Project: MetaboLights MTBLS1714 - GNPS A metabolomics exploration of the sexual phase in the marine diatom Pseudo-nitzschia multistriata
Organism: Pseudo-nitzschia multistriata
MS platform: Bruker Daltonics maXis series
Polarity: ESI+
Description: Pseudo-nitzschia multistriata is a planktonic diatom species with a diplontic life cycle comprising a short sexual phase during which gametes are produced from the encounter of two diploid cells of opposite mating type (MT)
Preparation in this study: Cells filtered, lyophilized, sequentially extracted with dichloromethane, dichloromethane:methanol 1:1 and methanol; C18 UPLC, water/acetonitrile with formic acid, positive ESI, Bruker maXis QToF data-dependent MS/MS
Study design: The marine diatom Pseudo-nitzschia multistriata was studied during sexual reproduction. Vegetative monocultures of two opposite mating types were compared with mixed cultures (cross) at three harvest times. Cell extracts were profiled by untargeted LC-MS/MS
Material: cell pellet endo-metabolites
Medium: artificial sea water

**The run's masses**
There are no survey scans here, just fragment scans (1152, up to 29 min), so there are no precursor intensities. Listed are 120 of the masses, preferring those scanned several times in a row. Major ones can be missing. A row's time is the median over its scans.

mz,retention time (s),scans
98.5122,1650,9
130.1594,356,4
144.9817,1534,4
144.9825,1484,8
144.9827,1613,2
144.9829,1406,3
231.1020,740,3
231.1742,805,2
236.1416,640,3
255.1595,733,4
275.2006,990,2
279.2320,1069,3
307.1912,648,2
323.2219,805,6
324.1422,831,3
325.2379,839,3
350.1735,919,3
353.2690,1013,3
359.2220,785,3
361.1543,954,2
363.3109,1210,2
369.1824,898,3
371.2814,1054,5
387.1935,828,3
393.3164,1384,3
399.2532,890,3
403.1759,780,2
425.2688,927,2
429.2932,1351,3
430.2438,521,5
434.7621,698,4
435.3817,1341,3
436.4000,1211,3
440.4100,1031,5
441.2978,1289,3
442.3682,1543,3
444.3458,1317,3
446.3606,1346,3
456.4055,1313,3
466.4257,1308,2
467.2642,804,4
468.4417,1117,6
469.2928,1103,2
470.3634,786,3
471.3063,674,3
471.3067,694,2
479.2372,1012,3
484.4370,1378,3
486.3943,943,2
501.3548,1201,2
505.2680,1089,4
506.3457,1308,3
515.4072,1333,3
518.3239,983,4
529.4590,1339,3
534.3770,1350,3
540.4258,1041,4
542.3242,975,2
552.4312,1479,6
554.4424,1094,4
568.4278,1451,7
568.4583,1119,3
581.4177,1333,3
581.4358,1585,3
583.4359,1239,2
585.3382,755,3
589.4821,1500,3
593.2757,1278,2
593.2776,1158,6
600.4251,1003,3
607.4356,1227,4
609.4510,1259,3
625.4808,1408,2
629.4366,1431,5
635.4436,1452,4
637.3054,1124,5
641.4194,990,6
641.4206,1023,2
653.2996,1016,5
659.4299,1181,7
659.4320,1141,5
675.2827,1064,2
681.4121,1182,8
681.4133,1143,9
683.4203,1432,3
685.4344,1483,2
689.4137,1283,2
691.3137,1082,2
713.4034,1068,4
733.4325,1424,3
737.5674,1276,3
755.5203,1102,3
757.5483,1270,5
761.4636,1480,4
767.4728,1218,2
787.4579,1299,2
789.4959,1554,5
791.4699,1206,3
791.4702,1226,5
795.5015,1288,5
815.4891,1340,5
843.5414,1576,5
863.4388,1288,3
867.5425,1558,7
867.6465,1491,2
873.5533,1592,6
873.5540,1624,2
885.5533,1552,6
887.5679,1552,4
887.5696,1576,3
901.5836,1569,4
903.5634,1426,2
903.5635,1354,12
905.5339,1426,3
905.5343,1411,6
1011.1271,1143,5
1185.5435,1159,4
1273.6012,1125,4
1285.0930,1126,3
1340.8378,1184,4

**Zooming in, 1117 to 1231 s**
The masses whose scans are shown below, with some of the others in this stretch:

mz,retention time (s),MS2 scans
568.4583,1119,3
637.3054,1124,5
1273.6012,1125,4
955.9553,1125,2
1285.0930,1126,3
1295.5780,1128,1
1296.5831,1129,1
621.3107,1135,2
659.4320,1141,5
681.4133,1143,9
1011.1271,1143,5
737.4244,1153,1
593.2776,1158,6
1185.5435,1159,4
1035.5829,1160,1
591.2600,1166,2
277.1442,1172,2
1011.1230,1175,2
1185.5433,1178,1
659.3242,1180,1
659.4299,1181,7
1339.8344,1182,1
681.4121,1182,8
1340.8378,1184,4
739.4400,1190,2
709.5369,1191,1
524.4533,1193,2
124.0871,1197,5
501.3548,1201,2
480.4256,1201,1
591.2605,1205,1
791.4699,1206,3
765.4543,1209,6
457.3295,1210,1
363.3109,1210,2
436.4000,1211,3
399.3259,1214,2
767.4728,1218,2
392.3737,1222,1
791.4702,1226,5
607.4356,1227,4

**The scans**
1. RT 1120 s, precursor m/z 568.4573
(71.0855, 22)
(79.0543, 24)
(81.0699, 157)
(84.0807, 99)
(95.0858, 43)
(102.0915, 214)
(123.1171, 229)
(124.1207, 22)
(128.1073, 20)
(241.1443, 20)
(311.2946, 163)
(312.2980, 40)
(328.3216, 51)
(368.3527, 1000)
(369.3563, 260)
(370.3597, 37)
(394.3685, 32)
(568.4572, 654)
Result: Likely formula C33H61NO6 ([M+H]+, ion C33H62NO6+). Estimated probability 0.95. Class: Fatty Acyls.
Candidates for C33H61NO6 [M+H]+, with the chance of each:
0.22 CCCCCCCCCCCCCCCCCC(=O)OCCN1C(C)(C)CC(OC(=O)CCC(=O)O)CC1(C)C (in silico)
0.78 none of these
Annotated peaks:
m/z 568.4572 precursor
m/z 368.3527 C23H46NO2+
m/z 328.3216 C20H42NO2+
m/z 311.2946 C20H39O2+
m/z 123.1171 C9H15+
m/z 102.0915 C5H12NO+
m/z 95.0858 C7H11+
m/z 84.0807 C5H10N+
m/z 81.0699 C6H9+

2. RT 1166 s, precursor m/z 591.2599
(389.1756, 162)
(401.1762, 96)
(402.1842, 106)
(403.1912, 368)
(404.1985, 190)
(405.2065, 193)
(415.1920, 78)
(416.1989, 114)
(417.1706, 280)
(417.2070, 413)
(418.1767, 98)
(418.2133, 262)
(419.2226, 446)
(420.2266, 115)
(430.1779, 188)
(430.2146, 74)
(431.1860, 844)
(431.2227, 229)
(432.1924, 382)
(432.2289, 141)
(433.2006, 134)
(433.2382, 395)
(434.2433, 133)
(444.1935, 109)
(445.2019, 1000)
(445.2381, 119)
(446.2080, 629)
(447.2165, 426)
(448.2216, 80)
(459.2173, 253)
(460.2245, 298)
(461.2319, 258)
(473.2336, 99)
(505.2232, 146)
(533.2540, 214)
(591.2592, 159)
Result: Best ion formula, uncertain: C35H35N4O5+. Estimated probability 0.53.
Annotated peaks:
m/z 591.2592 precursor
m/z 533.2540 C33H33N4O3+ (C2H2O2 lost)
m/z 505.2232 C31H29N4O3+ (C4H6O2 lost)
m/z 460.2245 C27H30N3O4+
m/z 446.2080 C26H28N3O4+
m/z 444.1935 C26H26N3O4+
m/z 433.2006 C27H29O5+
m/z 432.2289 C26H30N3O3+
m/z 432.1924 C25H26N3O4+
m/z 430.1779 C25H24N3O4+
m/z 418.2133 C25H28N3O3+
m/z 404.1985 C24H26N3O3+

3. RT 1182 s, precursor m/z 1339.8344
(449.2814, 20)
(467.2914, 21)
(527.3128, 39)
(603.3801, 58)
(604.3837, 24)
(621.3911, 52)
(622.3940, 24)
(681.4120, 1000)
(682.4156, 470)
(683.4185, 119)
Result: Ion formula C84H116NaO12+; adduct and structure open. Much of the strong signal is not assigned to this ion.

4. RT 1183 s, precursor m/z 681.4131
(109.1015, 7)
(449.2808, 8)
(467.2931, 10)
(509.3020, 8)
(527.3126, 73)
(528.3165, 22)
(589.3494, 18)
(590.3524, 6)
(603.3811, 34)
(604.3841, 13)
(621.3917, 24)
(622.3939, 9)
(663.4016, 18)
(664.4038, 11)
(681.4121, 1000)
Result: Likely Fucoxanthin, CC(=O)OC1CC(C)(C)C(=C=CC(C)=CC=CC(C)=CC=CC=C(C)C=CC=C(C)C(=O)CC23OC2(C)CC(O)CC3(C)C)C(C)(O)C1 (C42H58O6, [M+Na]+). Estimated probability 0.81. Class: Prenol lipids.
Candidates for C42H58O6 [M+Na]+, with the chance of each:
0.81 Fucoxanthin, CC(=O)OC1CC(C)(C)C(=C=CC(C)=CC=CC(C)=CC=CC=C(C)C=CC=C(C)C(=O)CC23OC2(C)CC(O)CC3(C)C)C(C)(O)C1
0.03 CC(=O)OC1CC(C)(C)C2(C=CC(C)=CC=CC(C)=CC=CC=C(C)C=CC=C(C)C(=O)CC34OC3(C)CC(O)CC4(C)C)OC2(C)C1
0.16 none of these
Annotated peaks:
m/z 681.4121 precursor
m/z 663.4016 C42H56NaO5+ (H2O lost)
m/z 621.3917 C40H54NaO4+ (C2H4O2 lost)
m/z 603.3811 C40H52NaO3+ (C2H6O3 lost)
m/z 589.3494 C35H50NaO6+ (C7H8 lost)
m/z 527.3126 C33H44NaO4+
m/z 509.3020 C33H42NaO3+
m/z 449.2808 C31H38NaO+
m/z 109.1015 C8H13+

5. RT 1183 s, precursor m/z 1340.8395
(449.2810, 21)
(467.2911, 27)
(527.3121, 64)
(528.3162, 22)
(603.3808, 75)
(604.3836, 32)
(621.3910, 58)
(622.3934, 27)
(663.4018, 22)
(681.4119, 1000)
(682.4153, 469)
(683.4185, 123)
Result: Ion formula C84H116NaO12+; adduct and structure open. What was isolated is the M+1 isotope of that ion.

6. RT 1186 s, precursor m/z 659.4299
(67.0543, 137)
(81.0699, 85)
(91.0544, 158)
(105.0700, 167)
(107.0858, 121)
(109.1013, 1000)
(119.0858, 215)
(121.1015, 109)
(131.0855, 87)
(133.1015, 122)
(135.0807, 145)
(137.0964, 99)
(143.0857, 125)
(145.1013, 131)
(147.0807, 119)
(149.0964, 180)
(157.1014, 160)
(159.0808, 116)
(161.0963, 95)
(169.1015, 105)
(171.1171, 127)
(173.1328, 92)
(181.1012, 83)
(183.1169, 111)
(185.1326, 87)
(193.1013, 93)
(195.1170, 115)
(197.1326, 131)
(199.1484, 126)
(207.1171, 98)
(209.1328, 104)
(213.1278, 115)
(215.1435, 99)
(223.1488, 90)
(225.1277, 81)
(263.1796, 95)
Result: Elutes with scan 4, and the two masses fit one molecule, C42H58O6, as [M+Na]+ there and [M+H]+ here. Fucoxanthin, C42H58O6, [M+H]+, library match (level 2). SMILES CC(=O)OC1CC(C)(C)C(=C=CC(C)=CC=CC(C)=CC=CC=C(C)C=CC=C(C)C(=O)CC23OC2(C)CC(O)CC3(C)C)C(C)(O)C1.
Annotated peaks:
m/z 225.1277 C16H17O+
m/z 223.1488 C17H19+
m/z 215.1435 C15H19O+
m/z 213.1278 C15H17O+
m/z 209.1328 C16H17+
m/z 207.1171 C16H15+
m/z 199.1484 C15H19+
m/z 197.1326 C15H17+
m/z 195.1170 C15H15+
m/z 185.1326 C14H17+
m/z 183.1169 C14H15+
m/z 181.1012 C14H13+
m/z 173.1328 C13H17+
m/z 171.1171 C13H15+
m/z 169.1015 C13H13+
m/z 161.0963 C11H13O+
m/z 159.0808 C11H11O+
m/z 157.1014 C12H13+
m/z 149.0964 C10H13O+
m/z 147.0807 C10H11O+
m/z 145.1013 C11H13+
m/z 143.0857 C11H11+
m/z 137.0964 C9H13O+
m/z 135.0807 C9H11O+
m/z 133.1015 C10H13+
m/z 131.0855 C10H11+
m/z 121.1015 C9H13+
m/z 119.0858 C9H11+
m/z 109.1013 C8H13+
m/z 107.0858 C8H11+
m/z 105.0700 C8H9+
m/z 91.0544 C7H7+
m/z 81.0699 C6H9+
m/z 67.0543 C5H7+

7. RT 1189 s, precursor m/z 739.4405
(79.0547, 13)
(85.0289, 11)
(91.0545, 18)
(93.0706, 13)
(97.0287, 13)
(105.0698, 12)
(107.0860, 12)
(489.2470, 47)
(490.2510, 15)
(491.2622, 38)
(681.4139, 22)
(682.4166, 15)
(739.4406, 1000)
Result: Best ion formula, uncertain: C41H64NaO10+. This scan alone may not settle the call. Estimated probability 0.75.
Annotated peaks:
m/z 739.4406 precursor
m/z 491.2622 C25H40NaO8+
m/z 107.0860 C8H11+
m/z 105.0698 C8H9+
m/z 97.0287 C5H5O2+
m/z 93.0706 C7H9+
m/z 91.0545 C7H7+
m/z 85.0289 C4H5O2+
m/z 79.0547 C6H7+

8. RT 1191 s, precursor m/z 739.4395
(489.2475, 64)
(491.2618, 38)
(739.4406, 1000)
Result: Best ion formula, uncertain: C41H64NaO10+. Estimated probability 0.76. Class: Glycerolipids.
Annotated peaks:
m/z 739.4406 precursor
m/z 491.2618 C25H40NaO8+

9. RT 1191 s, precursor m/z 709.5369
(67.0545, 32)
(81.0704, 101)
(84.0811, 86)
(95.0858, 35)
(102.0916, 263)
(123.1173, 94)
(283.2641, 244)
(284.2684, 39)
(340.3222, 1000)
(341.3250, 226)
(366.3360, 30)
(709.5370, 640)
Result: Low-mass fragments fit 123.1173 C9H15+, 102.0916 C5H12NO+, 84.0811 C5H10N+, 81.0704 C6H9+.

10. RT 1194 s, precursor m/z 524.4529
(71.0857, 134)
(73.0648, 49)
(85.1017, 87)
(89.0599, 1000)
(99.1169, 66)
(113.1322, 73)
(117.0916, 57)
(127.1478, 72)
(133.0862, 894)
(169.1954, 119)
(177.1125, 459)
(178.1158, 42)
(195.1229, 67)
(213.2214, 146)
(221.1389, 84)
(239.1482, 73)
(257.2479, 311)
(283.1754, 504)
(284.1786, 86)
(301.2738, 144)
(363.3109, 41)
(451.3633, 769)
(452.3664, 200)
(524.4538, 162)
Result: Likely formula C28H58O7 ([M+NH4]+, ion C28H62NO7+). Estimated probability 0.96. Class: Organooxygen compounds.
Candidates for C28H58O7 [M+NH4]+, with the chance of each:
0.12 CCCCCCCCCCCCOCCOCCOCCOCCOCCOCCOC(C)(C)C (in silico)
0.88 none of these
Annotated peaks:
m/z 524.4538 precursor
m/z 451.3633 C24H51O7+ (C4H11N lost)
m/z 363.3109 C20H43O5+
m/z 283.1754 C12H27O7+
m/z 257.2479 C16H33O2+
m/z 239.1482 C10H23O6+
m/z 213.2214 C14H29O+
m/z 195.1229 C8H19O5+
m/z 169.1954 C12H25+
m/z 127.1478 C9H19+
m/z 117.0916 C6H13O2+
m/z 113.1322 C8H17+
m/z 99.1169 C7H15+
m/z 85.1017 C6H13+
m/z 73.0648 C4H9O+
m/z 71.0857 C5H11+

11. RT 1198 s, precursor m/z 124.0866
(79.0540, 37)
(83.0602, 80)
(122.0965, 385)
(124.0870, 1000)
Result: Likely formula C6H9N3 ([M+H]+, ion C6H10N3+).

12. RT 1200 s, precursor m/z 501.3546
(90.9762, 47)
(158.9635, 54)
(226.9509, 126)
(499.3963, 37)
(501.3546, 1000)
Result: Best ion formula, uncertain: C26H54KO6+. This ion alone may not settle the call.

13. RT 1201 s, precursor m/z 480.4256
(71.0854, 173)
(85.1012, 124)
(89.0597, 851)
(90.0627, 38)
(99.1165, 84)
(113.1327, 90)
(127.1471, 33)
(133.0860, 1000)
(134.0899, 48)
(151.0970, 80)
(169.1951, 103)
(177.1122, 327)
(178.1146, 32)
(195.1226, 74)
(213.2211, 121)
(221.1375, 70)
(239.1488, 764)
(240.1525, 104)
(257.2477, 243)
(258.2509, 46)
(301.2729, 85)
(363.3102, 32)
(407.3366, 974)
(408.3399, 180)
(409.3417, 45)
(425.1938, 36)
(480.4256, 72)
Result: Tentatively CCCCCCCCCCCCOCCOCCOCCOCCOCCOCCCC or a related isomer (C26H54O6, [M+NH4]+). Estimated probability 0.51.
Annotated peaks:
m/z 480.4256 precursor
m/z 407.3366 C22H47O6+ (C4H11N lost)
m/z 257.2477 C16H33O2+
m/z 239.1488 C10H23O6+
m/z 213.2211 C14H29O+
m/z 195.1226 C8H19O5+
m/z 169.1951 C12H25+
m/z 151.0970 C6H15O4+
m/z 113.1327 C8H17+
m/z 99.1165 C7H15+
m/z 85.1012 C6H13+
m/z 71.0854 C5H11+

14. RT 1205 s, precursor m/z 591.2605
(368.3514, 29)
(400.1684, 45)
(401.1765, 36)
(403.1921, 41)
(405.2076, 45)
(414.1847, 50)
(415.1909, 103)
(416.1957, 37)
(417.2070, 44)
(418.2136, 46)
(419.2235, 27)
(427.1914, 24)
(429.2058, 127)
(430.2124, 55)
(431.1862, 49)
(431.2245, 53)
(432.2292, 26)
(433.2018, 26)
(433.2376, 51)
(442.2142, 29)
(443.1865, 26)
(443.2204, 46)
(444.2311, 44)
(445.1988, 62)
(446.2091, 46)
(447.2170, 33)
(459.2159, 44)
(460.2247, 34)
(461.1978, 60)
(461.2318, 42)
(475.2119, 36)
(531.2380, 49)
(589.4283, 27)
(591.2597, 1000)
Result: Best ion formula, uncertain: C35H35N4O5+. Estimated probability 0.69.
Candidates for C35H34N4O5 [M+H]+, with the chance of each:
0.22 C=CC1=C(C)c2cc3[nH]c(cc4nc(cc5[nH]c(cc1n2)c(C)c5C(=O)CC(=O)OC)C(CCC(=O)O)=C4C)c(C)c3C=C
0.03 C=Cc1c(C)c2cc3nc(c4c5nc(cc6[nH]c(cc1[nH]2)c(C)c6CC)C(C)=C5C(=O)OC(=O)C4)C1(CC1CC(=O)O)C3C
0.75 none of these
Annotated peaks:
m/z 591.2597 precursor
m/z 531.2380 C33H31N4O3+ (C2H4O2 lost)
m/z 475.2119 C30H27N4O2+
m/z 461.1978 C29H25N4O2+
m/z 460.2247 C27H30N3O4+
m/z 446.2091 C26H28N3O4+
m/z 445.1988 C26H27N3O4+•
m/z 442.2142 C27H28N3O3+
m/z 430.2124 C26H28N3O3+
m/z 429.2058 C28H29O4+
m/z 418.2136 C25H28N3O3+

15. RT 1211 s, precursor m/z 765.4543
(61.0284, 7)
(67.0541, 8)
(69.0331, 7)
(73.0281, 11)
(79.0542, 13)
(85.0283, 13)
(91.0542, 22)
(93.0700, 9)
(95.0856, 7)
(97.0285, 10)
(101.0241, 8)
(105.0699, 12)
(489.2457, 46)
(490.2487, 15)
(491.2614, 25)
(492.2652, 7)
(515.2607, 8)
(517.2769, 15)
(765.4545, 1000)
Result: Low-mass fragments fit 105.0699 C8H9+, 101.0241 C4H5O3+, 97.0285 C5H5O2+, 95.0856 C7H11+, 93.0700 C7H9+, 91.0542 C7H7+, 85.0283 C4H5O2+, 79.0542 C6H7+, 73.0281 C3H5O2+, 67.0541 C5H7+, 61.0284 C2H5O2+.

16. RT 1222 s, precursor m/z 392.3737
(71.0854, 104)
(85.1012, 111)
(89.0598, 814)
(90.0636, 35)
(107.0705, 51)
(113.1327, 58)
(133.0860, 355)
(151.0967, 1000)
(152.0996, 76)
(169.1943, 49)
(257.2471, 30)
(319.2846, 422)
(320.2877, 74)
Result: Tentatively 1-[2-[2-(2-hexoxyethoxy)ethoxy]ethoxy]decane, CCCCCCCCCCOCCOCCOCCOCCCCCC or a related isomer (C22H46O4, [M+NH4]+). Estimated probability 0.51. Class: Organooxygen compounds.
Annotated peaks:
m/z 319.2846 C18H39O4+ (C4H11N lost)
m/z 151.0967 C6H15O4+
m/z 113.1327 C8H17+
m/z 107.0705 C4H11O3+
m/z 85.1012 C6H13+
m/z 71.0854 C5H11+

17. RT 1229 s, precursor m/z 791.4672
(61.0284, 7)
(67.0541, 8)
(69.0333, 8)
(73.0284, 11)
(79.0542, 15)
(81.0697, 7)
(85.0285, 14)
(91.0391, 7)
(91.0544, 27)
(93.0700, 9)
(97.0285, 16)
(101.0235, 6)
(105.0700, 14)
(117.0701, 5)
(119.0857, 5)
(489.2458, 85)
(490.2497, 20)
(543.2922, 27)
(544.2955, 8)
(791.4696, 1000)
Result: Low-mass fragments fit 119.0857 C9H11+, 117.0701 C9H9+, 105.0700 C8H9+, 101.0235 C4H5O3+, 97.0285 C5H5O2+, 93.0700 C7H9+, 91.0544 C7H7+, 91.0391 C3H7O3+, 85.0285 C4H5O2+, 81.0697 C6H9+, 79.0542 C6H7+, 73.0284 C3H5O2+, 67.0541 C5H7+, 61.0284 C2H5O2+.

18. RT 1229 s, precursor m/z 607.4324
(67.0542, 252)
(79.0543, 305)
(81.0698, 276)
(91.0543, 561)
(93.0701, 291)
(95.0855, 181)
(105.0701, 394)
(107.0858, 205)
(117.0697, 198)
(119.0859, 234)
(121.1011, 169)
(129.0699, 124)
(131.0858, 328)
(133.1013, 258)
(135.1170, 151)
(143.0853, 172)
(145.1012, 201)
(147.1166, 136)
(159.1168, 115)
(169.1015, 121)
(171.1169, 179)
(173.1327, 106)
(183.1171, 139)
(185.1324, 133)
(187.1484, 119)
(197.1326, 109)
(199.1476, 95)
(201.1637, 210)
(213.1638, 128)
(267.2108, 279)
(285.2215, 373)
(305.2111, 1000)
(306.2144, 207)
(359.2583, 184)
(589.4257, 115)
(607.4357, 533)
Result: Best ion formula, uncertain: C39H59O5+.
Annotated peaks:
m/z 607.4357 precursor
m/z 589.4257 C39H57O4+ (H2O lost)
m/z 359.2583 C23H35O3+
m/z 305.2111 C19H29O3+
m/z 285.2215 C20H29O+
m/z 267.2108 C20H27+
m/z 213.1638 C16H21+
m/z 201.1637 C15H21+
m/z 199.1476 C15H19+
m/z 197.1326 C15H17+
m/z 187.1484 C14H19+
m/z 185.1324 C14H17+
m/z 183.1171 C14H15+
m/z 173.1327 C13H17+
m/z 171.1169 C13H15+
m/z 169.1015 C13H13+
m/z 159.1168 C12H15+
m/z 147.1166 C11H15+
m/z 145.1012 C11H13+
m/z 143.0853 C11H11+
m/z 135.1170 C10H15+
m/z 133.1013 C10H13+
m/z 131.0858 C10H11+
m/z 129.0699 C10H9+
m/z 121.1011 C9H13+
m/z 119.0859 C9H11+
m/z 117.0697 C9H9+
m/z 107.0858 C8H11+
m/z 105.0701 C8H9+
m/z 95.0855 C7H11+
m/z 93.0701 C7H9+
m/z 91.0543 C7H7+
m/z 81.0698 C6H9+
m/z 79.0543 C6H7+
m/z 67.0542 C5H7+

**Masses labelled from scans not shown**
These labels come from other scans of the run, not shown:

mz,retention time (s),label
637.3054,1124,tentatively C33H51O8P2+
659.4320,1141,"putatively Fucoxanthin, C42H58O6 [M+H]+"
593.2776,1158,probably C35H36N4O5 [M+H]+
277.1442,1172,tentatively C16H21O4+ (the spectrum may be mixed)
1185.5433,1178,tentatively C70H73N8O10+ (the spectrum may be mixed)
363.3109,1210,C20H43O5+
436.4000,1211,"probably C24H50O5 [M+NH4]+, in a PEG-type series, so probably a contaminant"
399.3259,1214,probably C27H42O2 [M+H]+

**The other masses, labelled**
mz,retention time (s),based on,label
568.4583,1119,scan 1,probably C33H61NO6 [M+H]+
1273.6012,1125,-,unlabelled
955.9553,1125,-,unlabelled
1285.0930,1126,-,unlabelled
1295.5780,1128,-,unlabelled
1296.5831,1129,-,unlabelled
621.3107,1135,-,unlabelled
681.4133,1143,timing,probably [M+Na]+ of the molecule that gives 659.4320 (putatively Fucoxanthin)
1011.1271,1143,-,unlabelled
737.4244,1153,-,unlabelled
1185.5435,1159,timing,probably [2M+H]+ of the molecule that gives 593.2776 (C35H36N4O5)
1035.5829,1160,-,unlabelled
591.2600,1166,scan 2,tentatively C35H35N4O5+
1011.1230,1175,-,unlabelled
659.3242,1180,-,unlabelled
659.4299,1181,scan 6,"putatively Fucoxanthin, C42H58O6 [M+H]+"
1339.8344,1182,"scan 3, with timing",probably [2M+Na]+ of the molecule that gives 659.4299 (putatively Fucoxanthin)
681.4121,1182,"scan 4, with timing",probably [M+Na]+ of the molecule that gives 659.4299 (putatively Fucoxanthin)
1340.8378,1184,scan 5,perhaps an isotope peak of C84H116NaO12+
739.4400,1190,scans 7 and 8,tentatively C41H64NaO10+
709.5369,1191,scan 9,unlabelled
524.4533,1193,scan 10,"probably C28H58O7 [M+NH4]+, in a PEG-type series, so probably a contaminant"
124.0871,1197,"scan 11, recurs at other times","probably C6H9N3 [M+H]+ (perhaps background, or a peak's tail)"
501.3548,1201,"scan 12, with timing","probably [M+K]+ of the molecule that gives 480.4256 (tentatively CCCCCCCCCCCCOCCOCCOCCOCCOCCOCCCC or an isomer), usually a lab contaminant"
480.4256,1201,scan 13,"tentatively CCCCCCCCCCCCOCCOCCOCCOCCOCCOCCCC or an isomer, C26H54O6 [M+NH4]+, usually a lab contaminant"
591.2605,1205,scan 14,tentatively C35H35N4O5+
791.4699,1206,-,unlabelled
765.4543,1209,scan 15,unlabelled
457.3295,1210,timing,"probably [M+K]+ of the molecule that gives 436.4000 (C24H50O5), in a PEG-type series, so probably a contaminant"
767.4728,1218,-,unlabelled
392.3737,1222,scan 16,"tentatively 1-[2-[2-(2-hexoxyethoxy)ethoxy]ethoxy]decane or an isomer, C22H46O4 [M+NH4]+, usually a lab contaminant"
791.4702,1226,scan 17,unlabelled
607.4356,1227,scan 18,tentatively C39H59O5+

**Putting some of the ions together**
- At 1141 s, 2 masses probably come from one molecule, putatively Fucoxanthin (C42H58O6): 659.4320 [M+H]+ and 681.4133 [M+Na]+.
- At 1158 s, 2 masses probably come from one molecule, C35H36N4O5: 593.2776 [M+H]+ and 1185.5435 [2M+H]+.
- At 1181 s, 3 masses probably come from one molecule, putatively Fucoxanthin (C42H58O6): 659.4299 [M+H]+, 681.4121 [M+Na]+ and 1339.8344 [2M+Na]+.
- At 1201 s, 2 masses probably come from one molecule, tentatively CCCCCCCCCCCCOCCOCCOCCOCCOCCOCCCC or an isomer (C26H54O6), usually a lab contaminant: 480.4256 [M+NH4]+ and 501.3548 [M+K]+.
- At 1211 s, 2 masses probably come from one molecule, C24H50O5, in a PEG-type series, so probably a contaminant: 436.4000 [M+NH4]+ and 457.3295 [M+K]+.